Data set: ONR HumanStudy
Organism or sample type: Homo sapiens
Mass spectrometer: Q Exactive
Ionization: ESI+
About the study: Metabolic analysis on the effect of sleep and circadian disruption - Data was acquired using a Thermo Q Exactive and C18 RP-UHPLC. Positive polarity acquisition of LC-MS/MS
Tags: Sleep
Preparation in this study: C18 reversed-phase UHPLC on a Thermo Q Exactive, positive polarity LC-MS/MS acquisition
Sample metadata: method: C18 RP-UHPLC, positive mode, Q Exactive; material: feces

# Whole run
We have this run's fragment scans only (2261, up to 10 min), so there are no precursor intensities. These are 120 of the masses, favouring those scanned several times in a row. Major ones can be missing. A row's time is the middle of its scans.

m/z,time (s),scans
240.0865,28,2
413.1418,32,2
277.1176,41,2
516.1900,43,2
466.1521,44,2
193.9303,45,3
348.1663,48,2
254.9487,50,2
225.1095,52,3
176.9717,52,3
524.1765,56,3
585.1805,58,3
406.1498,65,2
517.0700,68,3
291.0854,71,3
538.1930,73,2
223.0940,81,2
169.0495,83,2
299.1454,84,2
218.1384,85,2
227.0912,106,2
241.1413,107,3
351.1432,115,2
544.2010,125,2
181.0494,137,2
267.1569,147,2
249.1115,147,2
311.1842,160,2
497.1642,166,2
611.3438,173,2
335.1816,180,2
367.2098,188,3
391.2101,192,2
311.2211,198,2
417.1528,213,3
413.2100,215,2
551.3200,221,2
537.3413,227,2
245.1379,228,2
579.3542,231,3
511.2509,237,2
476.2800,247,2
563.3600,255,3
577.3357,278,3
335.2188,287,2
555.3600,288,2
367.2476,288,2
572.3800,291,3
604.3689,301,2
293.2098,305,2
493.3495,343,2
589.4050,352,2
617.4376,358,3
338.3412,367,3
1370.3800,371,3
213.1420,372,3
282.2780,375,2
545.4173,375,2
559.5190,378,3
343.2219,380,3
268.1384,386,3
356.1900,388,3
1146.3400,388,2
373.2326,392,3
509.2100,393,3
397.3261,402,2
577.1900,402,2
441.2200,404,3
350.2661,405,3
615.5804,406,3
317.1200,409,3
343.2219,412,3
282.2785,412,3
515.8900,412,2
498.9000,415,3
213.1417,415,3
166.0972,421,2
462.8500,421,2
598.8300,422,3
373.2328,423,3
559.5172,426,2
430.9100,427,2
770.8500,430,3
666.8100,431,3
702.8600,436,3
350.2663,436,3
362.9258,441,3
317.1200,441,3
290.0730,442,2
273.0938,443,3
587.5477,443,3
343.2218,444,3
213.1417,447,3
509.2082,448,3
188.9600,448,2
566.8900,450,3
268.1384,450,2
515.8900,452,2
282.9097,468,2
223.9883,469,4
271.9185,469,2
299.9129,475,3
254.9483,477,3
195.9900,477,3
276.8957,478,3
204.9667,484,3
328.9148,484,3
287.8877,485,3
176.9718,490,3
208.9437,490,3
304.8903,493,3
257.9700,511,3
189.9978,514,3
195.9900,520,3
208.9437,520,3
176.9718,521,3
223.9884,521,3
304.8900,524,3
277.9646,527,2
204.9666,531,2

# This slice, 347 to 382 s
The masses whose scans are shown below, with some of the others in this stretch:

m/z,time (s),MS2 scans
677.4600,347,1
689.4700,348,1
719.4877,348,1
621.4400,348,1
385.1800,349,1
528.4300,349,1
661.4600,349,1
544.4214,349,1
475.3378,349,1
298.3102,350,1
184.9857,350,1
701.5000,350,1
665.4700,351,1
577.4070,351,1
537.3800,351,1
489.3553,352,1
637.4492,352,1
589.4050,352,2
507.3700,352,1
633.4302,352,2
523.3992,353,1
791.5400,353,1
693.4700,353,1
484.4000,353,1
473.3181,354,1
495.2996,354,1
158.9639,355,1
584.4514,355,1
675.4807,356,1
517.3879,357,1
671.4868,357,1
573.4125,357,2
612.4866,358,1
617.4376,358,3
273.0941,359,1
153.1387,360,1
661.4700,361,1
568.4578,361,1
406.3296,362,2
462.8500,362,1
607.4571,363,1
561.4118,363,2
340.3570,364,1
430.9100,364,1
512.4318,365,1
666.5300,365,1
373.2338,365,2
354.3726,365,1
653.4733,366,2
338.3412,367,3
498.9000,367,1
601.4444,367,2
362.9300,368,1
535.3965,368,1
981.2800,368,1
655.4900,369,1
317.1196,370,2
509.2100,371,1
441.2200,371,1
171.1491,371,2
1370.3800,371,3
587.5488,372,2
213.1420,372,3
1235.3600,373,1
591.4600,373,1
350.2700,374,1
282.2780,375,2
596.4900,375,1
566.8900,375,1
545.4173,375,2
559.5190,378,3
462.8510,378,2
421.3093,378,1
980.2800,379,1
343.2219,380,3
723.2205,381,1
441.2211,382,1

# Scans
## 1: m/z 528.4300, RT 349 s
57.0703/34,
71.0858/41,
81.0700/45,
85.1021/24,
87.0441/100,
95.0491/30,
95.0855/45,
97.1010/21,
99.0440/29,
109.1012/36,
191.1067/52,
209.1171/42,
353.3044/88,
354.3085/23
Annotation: Likely formula C30H54O6 ([M+NH4]+, ion C30H58NO6+). Confidence 0.95.
Peaks:
  353.3044 C22H41O3+ (C8H17NO3 lost)
  209.1171 C12H17O3+
  191.1067 C12H15O2+
  109.1012 C8H13+
  99.0440 C5H7O2+
  97.1010 C7H13+
  95.0855 C7H11+
  95.0491 C6H7O+
  87.0441 C4H7O2+
  85.1021 C6H13+
  81.0700 C6H9+
  71.0858 C5H11+
  57.0703 C4H9+

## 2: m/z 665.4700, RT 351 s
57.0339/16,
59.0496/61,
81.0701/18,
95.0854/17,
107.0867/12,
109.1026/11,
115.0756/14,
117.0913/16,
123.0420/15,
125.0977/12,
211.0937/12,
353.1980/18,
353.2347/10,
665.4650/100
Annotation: Low-mass fragments fit 107.0867 C8H11+, 95.0854 C7H11+, 81.0701 C6H9+, 59.0496 C3H7O+, 57.0339 C3H5O+. Formula: undetermined. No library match.

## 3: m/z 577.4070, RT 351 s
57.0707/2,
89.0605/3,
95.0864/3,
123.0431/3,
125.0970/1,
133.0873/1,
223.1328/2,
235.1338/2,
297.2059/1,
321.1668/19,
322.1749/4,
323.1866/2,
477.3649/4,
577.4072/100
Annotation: Likely formula C32H58O7 ([M+Na]+, ion C32H58NaO7+). Confidence 0.94.
Peaks:
  577.4072 C32H58NaO7+ precursor
  323.1866 C18H27O5+
  321.1668 C16H26NaO5+
  235.1338 C14H19O3+
  223.1328 C13H19O3+
  123.0431 C7H7O2+
  95.0864 C7H11+
  57.0707 C4H9+

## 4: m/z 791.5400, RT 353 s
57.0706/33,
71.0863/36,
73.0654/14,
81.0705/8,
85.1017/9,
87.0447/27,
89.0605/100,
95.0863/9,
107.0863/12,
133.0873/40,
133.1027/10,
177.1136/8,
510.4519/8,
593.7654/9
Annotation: Best ion formula, uncertain: C45H77NO8P+.

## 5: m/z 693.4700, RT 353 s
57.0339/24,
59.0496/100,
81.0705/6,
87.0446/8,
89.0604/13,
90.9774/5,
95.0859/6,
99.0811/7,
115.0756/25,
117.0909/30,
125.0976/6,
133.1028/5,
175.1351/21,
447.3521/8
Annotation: Low-mass fragments fit 95.0859 C7H11+, 89.0604 C4H9O2+, 87.0446 C4H7O2+, 81.0705 C6H9+, 59.0496 C3H7O+, 57.0339 C3H5O+. Formula: undetermined. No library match.

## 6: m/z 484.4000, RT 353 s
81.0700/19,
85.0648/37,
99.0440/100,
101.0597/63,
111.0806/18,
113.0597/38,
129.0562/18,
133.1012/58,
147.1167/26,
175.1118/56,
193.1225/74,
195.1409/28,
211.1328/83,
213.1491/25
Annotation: Likely formula C28H50O5 ([M+NH4]+, ion C28H54NO5+). Confidence 0.94.
Peaks:
  213.1491 C12H21O3+
  211.1328 C12H19O3+
  193.1225 C12H17O2+
  175.1118 C12H15O+
  147.1167 C11H15+
  133.1012 C10H13+
  113.0597 C6H9O2+
  111.0806 C7H11O+
  101.0597 C5H9O2+
  99.0440 C5H7O2+
  85.0648 C5H9O+
  81.0700 C6H9+

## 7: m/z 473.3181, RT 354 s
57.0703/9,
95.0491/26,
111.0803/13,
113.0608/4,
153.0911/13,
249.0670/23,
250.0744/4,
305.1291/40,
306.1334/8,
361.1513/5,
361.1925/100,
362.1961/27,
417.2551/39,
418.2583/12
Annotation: Likely formula C29H45O3P ([M+H]+, ion C29H46O3P+). Confidence 0.92.
Peaks:
  417.2551 C25H38O3P+ (C4H8 lost)
  361.1925 C21H30O3P+ (C8H16 lost)
  305.1291 C17H22O3P+ (C12H24 lost)
  249.0670 C13H14O3P+
  57.0703 C4H9+
Possible structures for C29H45O3P [M+H]+ (probability):
  CC(C)(C)c1ccc(OP(C)(=O)Oc2ccc(C(C)(C)C)cc2C(C)(C)C)c(C(C)(C)C)c1, p=25%
  bis(2,4-ditert-butylphenyl) methyl phosphite, COP(Oc1ccc(C(C)(C)C)cc1C(C)(C)C)Oc1ccc(C(C)(C)C)cc1C(C)(C)C, p=14%
  Cc1cc(C(C)(C)C)c(OP(O)Oc2ccc(C(C)(C)C)cc2C(C)(C)C)c(C(C)(C)C)c1, p=11%
  not listed, p=50%

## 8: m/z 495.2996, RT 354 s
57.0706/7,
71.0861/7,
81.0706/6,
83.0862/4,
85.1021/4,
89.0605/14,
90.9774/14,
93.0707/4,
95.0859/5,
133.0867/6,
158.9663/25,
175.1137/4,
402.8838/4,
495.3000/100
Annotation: Comes out with scan 7, and the two masses fit one molecule, C29H45O3P, as [M+H]+ there and [M+Na]+ here. The ion is then C29H45NaO3P+.

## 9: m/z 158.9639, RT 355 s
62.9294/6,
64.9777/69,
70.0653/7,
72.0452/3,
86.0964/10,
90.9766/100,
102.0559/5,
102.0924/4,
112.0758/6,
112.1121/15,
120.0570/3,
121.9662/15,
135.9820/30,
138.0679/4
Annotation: Reads as salt cluster ion. Confidence 0.80.

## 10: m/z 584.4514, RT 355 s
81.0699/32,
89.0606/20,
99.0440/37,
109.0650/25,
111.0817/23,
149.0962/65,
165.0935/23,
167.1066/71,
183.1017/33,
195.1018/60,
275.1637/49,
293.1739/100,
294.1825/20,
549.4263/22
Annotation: Best ion formula, uncertain: C33H62NO7+. Confidence 0.58.
Peaks:
  293.1739 C17H25O4+
  275.1637 C17H23O3+
  195.1018 C11H15O3+
  183.1017 C10H15O3+
  167.1066 C10H15O2+
  149.0962 C10H13O+
  111.0817 C7H11O+
  109.0650 C7H9O+
  99.0440 C5H7O2+
  81.0699 C6H9+

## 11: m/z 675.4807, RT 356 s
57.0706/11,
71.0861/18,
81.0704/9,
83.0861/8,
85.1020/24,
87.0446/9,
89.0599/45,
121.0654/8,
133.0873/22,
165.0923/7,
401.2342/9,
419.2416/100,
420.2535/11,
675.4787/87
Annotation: Best ion formula, uncertain: C35H67N2O10+. Another ion of the same compound would help confirm this. Confidence 0.57.
Peaks:
  675.4787 C35H67N2O10+ precursor
  419.2416 C19H35N2O8+
  165.0923 C10H13O2+
  121.0654 C8H9O+
  87.0446 C4H7O2+
  85.1020 C6H13+
  83.0861 C6H11+
  81.0704 C6H9+
  71.0861 C5H11+
  57.0706 C4H9+

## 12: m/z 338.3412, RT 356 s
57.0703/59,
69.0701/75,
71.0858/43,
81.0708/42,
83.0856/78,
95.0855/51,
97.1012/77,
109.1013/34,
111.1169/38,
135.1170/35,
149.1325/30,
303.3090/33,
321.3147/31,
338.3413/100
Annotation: [M+H]+ of FA 22:1 amide, C22H43NO; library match, given at the level the spectrum supports. Double-bond position and branching are not determined.
Peaks:
  338.3413 C22H44NO+ precursor
  321.3147 C22H41O+ (NH3 lost)
  149.1325 C11H17+
  135.1170 C10H15+
  111.1169 C8H15+
  109.1013 C8H13+
  97.1012 C7H13+
  95.0855 C7H11+
  83.0856 C6H11+
  81.0708 C6H9+
  71.0858 C5H11+
  69.0701 C5H9+
  57.0703 C4H9+

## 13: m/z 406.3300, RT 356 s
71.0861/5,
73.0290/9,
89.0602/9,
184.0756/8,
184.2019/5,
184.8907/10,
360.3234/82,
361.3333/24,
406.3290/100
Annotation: Best ion formula, uncertain: C25H44NO3+. A better scan would help confirm this. Confidence 0.83.
Peaks:
  406.3290 C25H44NO3+ precursor
  360.3234 C24H42NO+ (CH2O2 lost)
  73.0290 C3H5O2+
  71.0861 C5H11+
Possible structures for C25H43NO3 [M+H]+ (probability):
  2-amino-3-(4-hexadecoxyphenyl)propanoic acid, CCCCCCCCCCCCCCCCOc1ccc(CC(N)C(=O)O)cc1, p=14%
  2-(hexadecylamino)-3-(4-hydroxyphenyl)propanoic acid, CCCCCCCCCCCCCCCCNC(Cc1ccc(O)cc1)C(=O)O, p=7%
  not listed, p=79%

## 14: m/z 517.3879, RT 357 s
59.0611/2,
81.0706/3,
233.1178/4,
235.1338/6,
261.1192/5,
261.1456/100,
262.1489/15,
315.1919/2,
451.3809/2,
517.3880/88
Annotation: Likely formula C30H54O5 ([M+Na]+, ion C30H54NaO5+). Confidence 0.99.
Peaks:
  517.3880 C30H54NaO5+ precursor
  261.1456 C14H22NaO3+
  235.1338 C14H19O3+
  233.1178 C14H17O3+

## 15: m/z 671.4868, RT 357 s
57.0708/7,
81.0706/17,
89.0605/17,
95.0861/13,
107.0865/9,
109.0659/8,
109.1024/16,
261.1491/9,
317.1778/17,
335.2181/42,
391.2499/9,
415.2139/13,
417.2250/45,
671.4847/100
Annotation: Low-mass fragments fit 109.1024 C8H13+, 109.0659 C7H9O+, 107.0865 C8H11+, 95.0861 C7H11+, 89.0605 C4H9O2+, 81.0706 C6H9+, 57.0708 C4H9+. Formula: undetermined. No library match.

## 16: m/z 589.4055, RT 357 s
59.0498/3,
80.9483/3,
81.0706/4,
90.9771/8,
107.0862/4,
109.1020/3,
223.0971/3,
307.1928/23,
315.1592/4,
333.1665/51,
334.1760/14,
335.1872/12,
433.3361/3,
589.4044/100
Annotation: Best ion formula, uncertain: C33H58NaO7+. A better scan would help confirm this. Confidence 0.76.
Peaks:
  589.4044 C33H58NaO7+ precursor
  335.1872 C19H27O5+
  333.1665 C17H26NaO5+
  307.1928 C18H27O4+
  223.0971 C12H15O4+
  109.1020 C8H13+
  107.0862 C8H11+
  81.0706 C6H9+
  59.0498 C3H7O+

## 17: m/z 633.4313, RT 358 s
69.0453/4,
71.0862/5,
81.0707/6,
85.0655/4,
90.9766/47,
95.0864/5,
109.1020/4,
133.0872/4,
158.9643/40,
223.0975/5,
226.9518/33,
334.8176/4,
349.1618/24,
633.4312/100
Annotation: Best ion formula, uncertain: C35H62NaO8+. Another ion of the same compound would help confirm this.

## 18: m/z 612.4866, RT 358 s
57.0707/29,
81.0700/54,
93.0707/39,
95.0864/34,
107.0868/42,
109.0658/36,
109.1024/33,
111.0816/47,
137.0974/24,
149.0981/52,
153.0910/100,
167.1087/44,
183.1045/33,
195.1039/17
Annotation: Best ion formula, uncertain: C35H66NO7+. A better scan would help confirm this. Confidence 0.90.
Peaks:
  153.0910 C9H13O2+
  137.0974 C9H13O+
  111.0816 C7H11O+
  109.1024 C8H13+
  109.0658 C7H9O+
  107.0868 C8H11+
  95.0864 C7H11+
  93.0707 C7H9+
  81.0700 C6H9+
  57.0707 C4H9+

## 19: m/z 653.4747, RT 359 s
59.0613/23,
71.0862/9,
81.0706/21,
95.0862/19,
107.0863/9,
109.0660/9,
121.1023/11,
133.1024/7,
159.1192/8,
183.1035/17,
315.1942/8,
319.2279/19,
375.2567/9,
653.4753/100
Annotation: Low-mass fragments fit 121.1023 C9H13+, 109.0660 C7H9O+, 107.0863 C8H11+, 95.0862 C7H11+, 81.0706 C6H9+, 71.0862 C5H11+, 59.0613 C2H7N2+. Formula: undetermined. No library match.

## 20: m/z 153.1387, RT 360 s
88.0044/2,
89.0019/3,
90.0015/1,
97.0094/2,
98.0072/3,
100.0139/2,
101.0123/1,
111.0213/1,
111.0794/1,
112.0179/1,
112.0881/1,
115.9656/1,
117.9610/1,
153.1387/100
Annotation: Ion formula C9H17N2+; adduct and structure open. Another ion of the same compound would help confirm this.

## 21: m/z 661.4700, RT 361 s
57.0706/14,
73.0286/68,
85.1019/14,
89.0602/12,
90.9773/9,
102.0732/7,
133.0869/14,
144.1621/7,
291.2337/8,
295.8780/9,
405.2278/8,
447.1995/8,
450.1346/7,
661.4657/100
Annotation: Low-mass fragments fit 89.0602 C4H9O2+, 85.1019 C6H13+, 73.0286 C3H5O2+, 57.0706 C4H9+. Formula: undetermined. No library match.

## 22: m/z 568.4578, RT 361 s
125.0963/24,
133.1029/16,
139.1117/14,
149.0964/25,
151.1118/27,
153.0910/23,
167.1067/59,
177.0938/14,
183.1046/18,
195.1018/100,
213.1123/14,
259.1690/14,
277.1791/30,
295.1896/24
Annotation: Likely formula C33H58O6 ([M+NH4]+, ion C33H62NO6+). Confidence 0.98.
Peaks:
  295.1896 C17H27O4+
  277.1791 C17H25O3+
  259.1690 C17H23O2+
  213.1123 C11H17O4+
  195.1018 C11H15O3+
  167.1067 C10H15O2+
  153.0910 C9H13O2+
  151.1118 C10H15O+
  149.0964 C10H13O+
  139.1117 C9H15O+

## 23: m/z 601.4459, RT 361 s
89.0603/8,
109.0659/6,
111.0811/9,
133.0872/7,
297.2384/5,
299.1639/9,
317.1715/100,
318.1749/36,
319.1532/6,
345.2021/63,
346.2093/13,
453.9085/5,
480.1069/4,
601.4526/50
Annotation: Low-mass fragments fit 109.0659 C7H9O+, 89.0603 C4H9O2+. Formula: undetermined. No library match.

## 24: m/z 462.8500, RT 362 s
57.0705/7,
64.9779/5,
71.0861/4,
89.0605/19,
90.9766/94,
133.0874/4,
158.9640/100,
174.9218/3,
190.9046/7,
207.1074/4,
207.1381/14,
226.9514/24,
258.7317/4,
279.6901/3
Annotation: Reads as salt cluster ion (C4H8O10Cl2Na6K+). Confidence 0.87.

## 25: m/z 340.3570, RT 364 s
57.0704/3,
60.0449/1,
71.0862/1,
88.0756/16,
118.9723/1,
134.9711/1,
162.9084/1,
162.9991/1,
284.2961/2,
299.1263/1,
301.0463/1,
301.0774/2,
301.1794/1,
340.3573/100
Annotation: Best ion formula, uncertain: C22H46NO+. Confidence 0.86.
Peaks:
  340.3573 C22H46NO+ precursor
  284.2961 C18H38NO+ (C4H8 lost)
  88.0756 C4H10NO+
  71.0862 C5H11+
  60.0449 C2H6NO+
  57.0704 C4H9+

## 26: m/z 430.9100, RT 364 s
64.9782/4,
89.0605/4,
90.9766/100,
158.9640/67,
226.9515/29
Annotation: Reads as salt cluster ion. Confidence 0.80.

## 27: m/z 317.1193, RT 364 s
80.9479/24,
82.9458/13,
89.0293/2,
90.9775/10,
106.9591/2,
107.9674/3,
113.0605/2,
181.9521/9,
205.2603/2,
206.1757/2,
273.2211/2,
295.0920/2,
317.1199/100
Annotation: Best ion formula, uncertain: C12H22NaO8+. Another ion of the same compound would help confirm this.

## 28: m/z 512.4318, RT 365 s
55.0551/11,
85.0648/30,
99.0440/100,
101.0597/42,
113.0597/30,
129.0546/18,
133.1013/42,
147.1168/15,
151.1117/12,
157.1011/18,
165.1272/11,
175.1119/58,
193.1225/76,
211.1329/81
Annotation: Likely formula C30H54O5 ([M+NH4]+, ion C30H58NO5+). Confidence 0.77.
Peaks:
  211.1329 C12H19O3+
  193.1225 C12H17O2+
  175.1119 C12H15O+
  165.1272 C11H17O+
  157.1011 C12H13+
  151.1117 C10H15O+
  147.1168 C11H15+
  133.1013 C10H13+
  129.0546 C6H9O3+
  113.0597 C6H9O2+
  101.0597 C5H9O2+
  99.0440 C5H7O2+
  85.0648 C5H9O+
  55.0551 C4H7+

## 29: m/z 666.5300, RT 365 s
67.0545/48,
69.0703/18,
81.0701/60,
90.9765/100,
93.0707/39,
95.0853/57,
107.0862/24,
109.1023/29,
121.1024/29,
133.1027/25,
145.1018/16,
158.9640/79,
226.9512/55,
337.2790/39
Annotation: Low-mass fragments fit 145.1018 C11H13+, 121.1024 C9H13+, 109.1023 C8H13+, 107.0862 C8H11+, 95.0853 C7H11+, 93.0707 C7H9+, 81.0701 C6H9+, 69.0703 C5H9+, 67.0545 C5H7+. Formula: undetermined. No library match.

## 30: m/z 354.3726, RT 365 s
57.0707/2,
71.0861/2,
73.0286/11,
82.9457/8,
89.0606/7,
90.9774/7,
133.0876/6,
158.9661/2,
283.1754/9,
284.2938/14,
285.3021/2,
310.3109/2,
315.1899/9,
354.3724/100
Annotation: Best ion formula, uncertain: C23H48NO+. A better scan would help confirm this.

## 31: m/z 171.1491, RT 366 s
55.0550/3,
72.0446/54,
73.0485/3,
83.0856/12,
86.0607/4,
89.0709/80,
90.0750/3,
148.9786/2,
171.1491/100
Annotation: Likely formula C9H18N2O ([M+H]+, ion C9H19N2O+). Confidence 0.89.
Peaks:
  171.1491 C9H19N2O+ precursor
  89.0709 C3H9N2O+ (C6H10 lost)
  86.0607 C4H8NO+ (C5H11N lost)
  83.0856 C6H11+ (C3H8N2O lost)
  72.0446 C3H6NO+ (C6H13N lost)
  55.0550 C4H7+ (C5H12N2O lost)
Possible structures for C9H18N2O [M+H]+ (probability):
  3-Cyclohexyl-1,1-dimethylurea, CN(C)C(=O)NC1CCCCC1, p=28%
  not listed, p=72%

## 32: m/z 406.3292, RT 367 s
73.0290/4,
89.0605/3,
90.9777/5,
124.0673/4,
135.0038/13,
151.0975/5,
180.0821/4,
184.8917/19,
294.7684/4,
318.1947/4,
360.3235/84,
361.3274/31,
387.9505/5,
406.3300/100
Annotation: Best ion formula, uncertain: C23H45NNaO3+. Another ion of the same compound would help confirm this. Confidence 0.60.
Peaks:
  406.3300 C23H45NNaO3+ precursor
  360.3235 C22H43NNaO+ (CH2O2 lost)
  73.0290 C3H5O2+

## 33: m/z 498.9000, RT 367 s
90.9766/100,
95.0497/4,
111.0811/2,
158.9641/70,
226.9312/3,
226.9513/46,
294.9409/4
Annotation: Reads as salt cluster ion. Confidence 0.96.

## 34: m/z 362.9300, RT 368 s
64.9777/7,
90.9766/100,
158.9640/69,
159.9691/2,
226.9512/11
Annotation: Reads as salt cluster ion. Confidence 0.97.

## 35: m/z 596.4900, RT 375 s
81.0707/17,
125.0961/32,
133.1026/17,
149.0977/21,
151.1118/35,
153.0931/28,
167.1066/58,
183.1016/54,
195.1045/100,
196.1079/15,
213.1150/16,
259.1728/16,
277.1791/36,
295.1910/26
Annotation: Ion formula C35H66NO6+; adduct and structure open. Confidence 0.98.
Peaks:
  295.1910 C17H27O4+
  277.1791 C17H25O3+
  183.1016 C10H15O3+
  167.1066 C10H15O2+
  151.1118 C10H15O+
  81.0707 C6H9+

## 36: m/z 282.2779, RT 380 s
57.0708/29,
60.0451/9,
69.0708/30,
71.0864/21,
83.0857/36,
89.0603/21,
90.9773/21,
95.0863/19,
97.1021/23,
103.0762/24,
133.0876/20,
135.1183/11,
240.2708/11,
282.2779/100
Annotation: Ion formula C18H36NO+; adduct and structure open. Confidence 0.99.
Peaks:
  282.2779 C18H36NO+ precursor
  97.1021 C7H13+ (C11H23NO lost)
  95.0863 C7H11+ (C11H25NO lost)
  83.0857 C6H11+ (C12H25NO lost)
  71.0864 C5H11+
  69.0708 C5H9+
  60.0451 C2H6NO+
  57.0708 C4H9+

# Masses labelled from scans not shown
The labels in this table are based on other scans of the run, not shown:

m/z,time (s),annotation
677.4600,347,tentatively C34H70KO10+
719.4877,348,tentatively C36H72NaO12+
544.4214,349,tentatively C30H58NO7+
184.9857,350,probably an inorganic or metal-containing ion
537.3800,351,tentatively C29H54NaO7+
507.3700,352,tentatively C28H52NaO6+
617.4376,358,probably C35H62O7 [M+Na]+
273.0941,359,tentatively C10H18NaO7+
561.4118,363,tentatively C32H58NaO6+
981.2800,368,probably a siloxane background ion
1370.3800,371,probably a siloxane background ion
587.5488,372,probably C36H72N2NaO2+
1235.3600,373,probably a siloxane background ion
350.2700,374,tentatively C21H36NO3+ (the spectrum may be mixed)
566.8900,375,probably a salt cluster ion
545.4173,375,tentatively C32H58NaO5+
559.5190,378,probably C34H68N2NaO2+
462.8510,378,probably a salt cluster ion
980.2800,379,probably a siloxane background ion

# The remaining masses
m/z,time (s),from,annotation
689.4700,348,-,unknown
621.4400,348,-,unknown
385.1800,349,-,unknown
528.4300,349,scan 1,probably C30H54O6 [M+NH4]+
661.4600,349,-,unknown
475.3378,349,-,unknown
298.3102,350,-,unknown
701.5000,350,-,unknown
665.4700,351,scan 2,unknown
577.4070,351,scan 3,probably C32H58O7 [M+Na]+
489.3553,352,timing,probably [M+Na]+ of the molecule that gives 484.4000 (C28H50O5)
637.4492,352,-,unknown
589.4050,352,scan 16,tentatively C33H58NaO7+
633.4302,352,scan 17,tentatively C35H62NaO8+
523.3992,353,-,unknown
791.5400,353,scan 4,perhaps an isotope peak of C45H77NO8P+
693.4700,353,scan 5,unknown
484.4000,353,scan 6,probably C28H50O5 [M+NH4]+
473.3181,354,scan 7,probably C29H45O3P [M+H]+
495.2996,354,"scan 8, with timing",probably [M+Na]+ of the molecule that gives 473.3181 (C29H45O3P)
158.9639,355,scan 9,probably a salt cluster ion
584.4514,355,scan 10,tentatively C33H62NO7+
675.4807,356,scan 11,tentatively C35H67N2O10+
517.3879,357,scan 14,probably C30H54O5 [M+Na]+
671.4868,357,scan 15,unknown
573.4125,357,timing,probably [M+Na]+ of the molecule that gives 568.4578 (C33H58O6)
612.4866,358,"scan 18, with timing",probably [M+NH4]+ of the molecule that gives 617.4376 (C35H62O7)
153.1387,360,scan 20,probably C9H17N2+
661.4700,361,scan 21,unknown
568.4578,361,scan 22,probably C33H58O6 [M+NH4]+
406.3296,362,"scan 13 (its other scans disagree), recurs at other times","tentatively C25H44NO3+ (perhaps background, or a peak's tail)"
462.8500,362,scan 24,probably a salt cluster ion
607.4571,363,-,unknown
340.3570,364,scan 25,tentatively C22H46NO+
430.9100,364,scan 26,probably a salt cluster ion
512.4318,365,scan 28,probably C30H54O5 [M+NH4]+
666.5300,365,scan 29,unknown
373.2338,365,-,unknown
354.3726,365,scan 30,tentatively C23H48NO+
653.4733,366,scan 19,unknown
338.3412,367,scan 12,"putatively FA 22:1 amide, C22H43NO [M+H]+, usually a lab contaminant"
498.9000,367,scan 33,probably a salt cluster ion
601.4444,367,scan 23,unknown
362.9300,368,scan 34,probably a salt cluster ion
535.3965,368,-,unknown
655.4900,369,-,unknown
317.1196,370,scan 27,tentatively C12H22NaO8+
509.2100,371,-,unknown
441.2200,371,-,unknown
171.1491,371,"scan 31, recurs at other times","probably C9H18N2O [M+H]+ (perhaps background, or a peak's tail)"
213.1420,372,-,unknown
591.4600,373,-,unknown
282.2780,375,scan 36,C18H36NO+
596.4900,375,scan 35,C35H66NO6+
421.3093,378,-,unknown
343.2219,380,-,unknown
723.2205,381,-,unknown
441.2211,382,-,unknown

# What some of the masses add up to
- At 353 s, 2 masses probably come from one molecule, C28H50O5: 484.4000 [M+NH4]+ and 489.3553 [M+Na]+.
- At 354 s, 2 masses probably come from one molecule, C29H45O3P: 473.3181 [M+H]+ and 495.2996 [M+Na]+.
- At 358 s, 2 masses probably come from one molecule, C35H62O7: 617.4376 [M+Na]+ and 612.4866 [M+NH4]+.
- At 361 s, 2 masses probably come from one molecule, C33H58O6: 568.4578 [M+NH4]+ and 573.4125 [M+Na]+.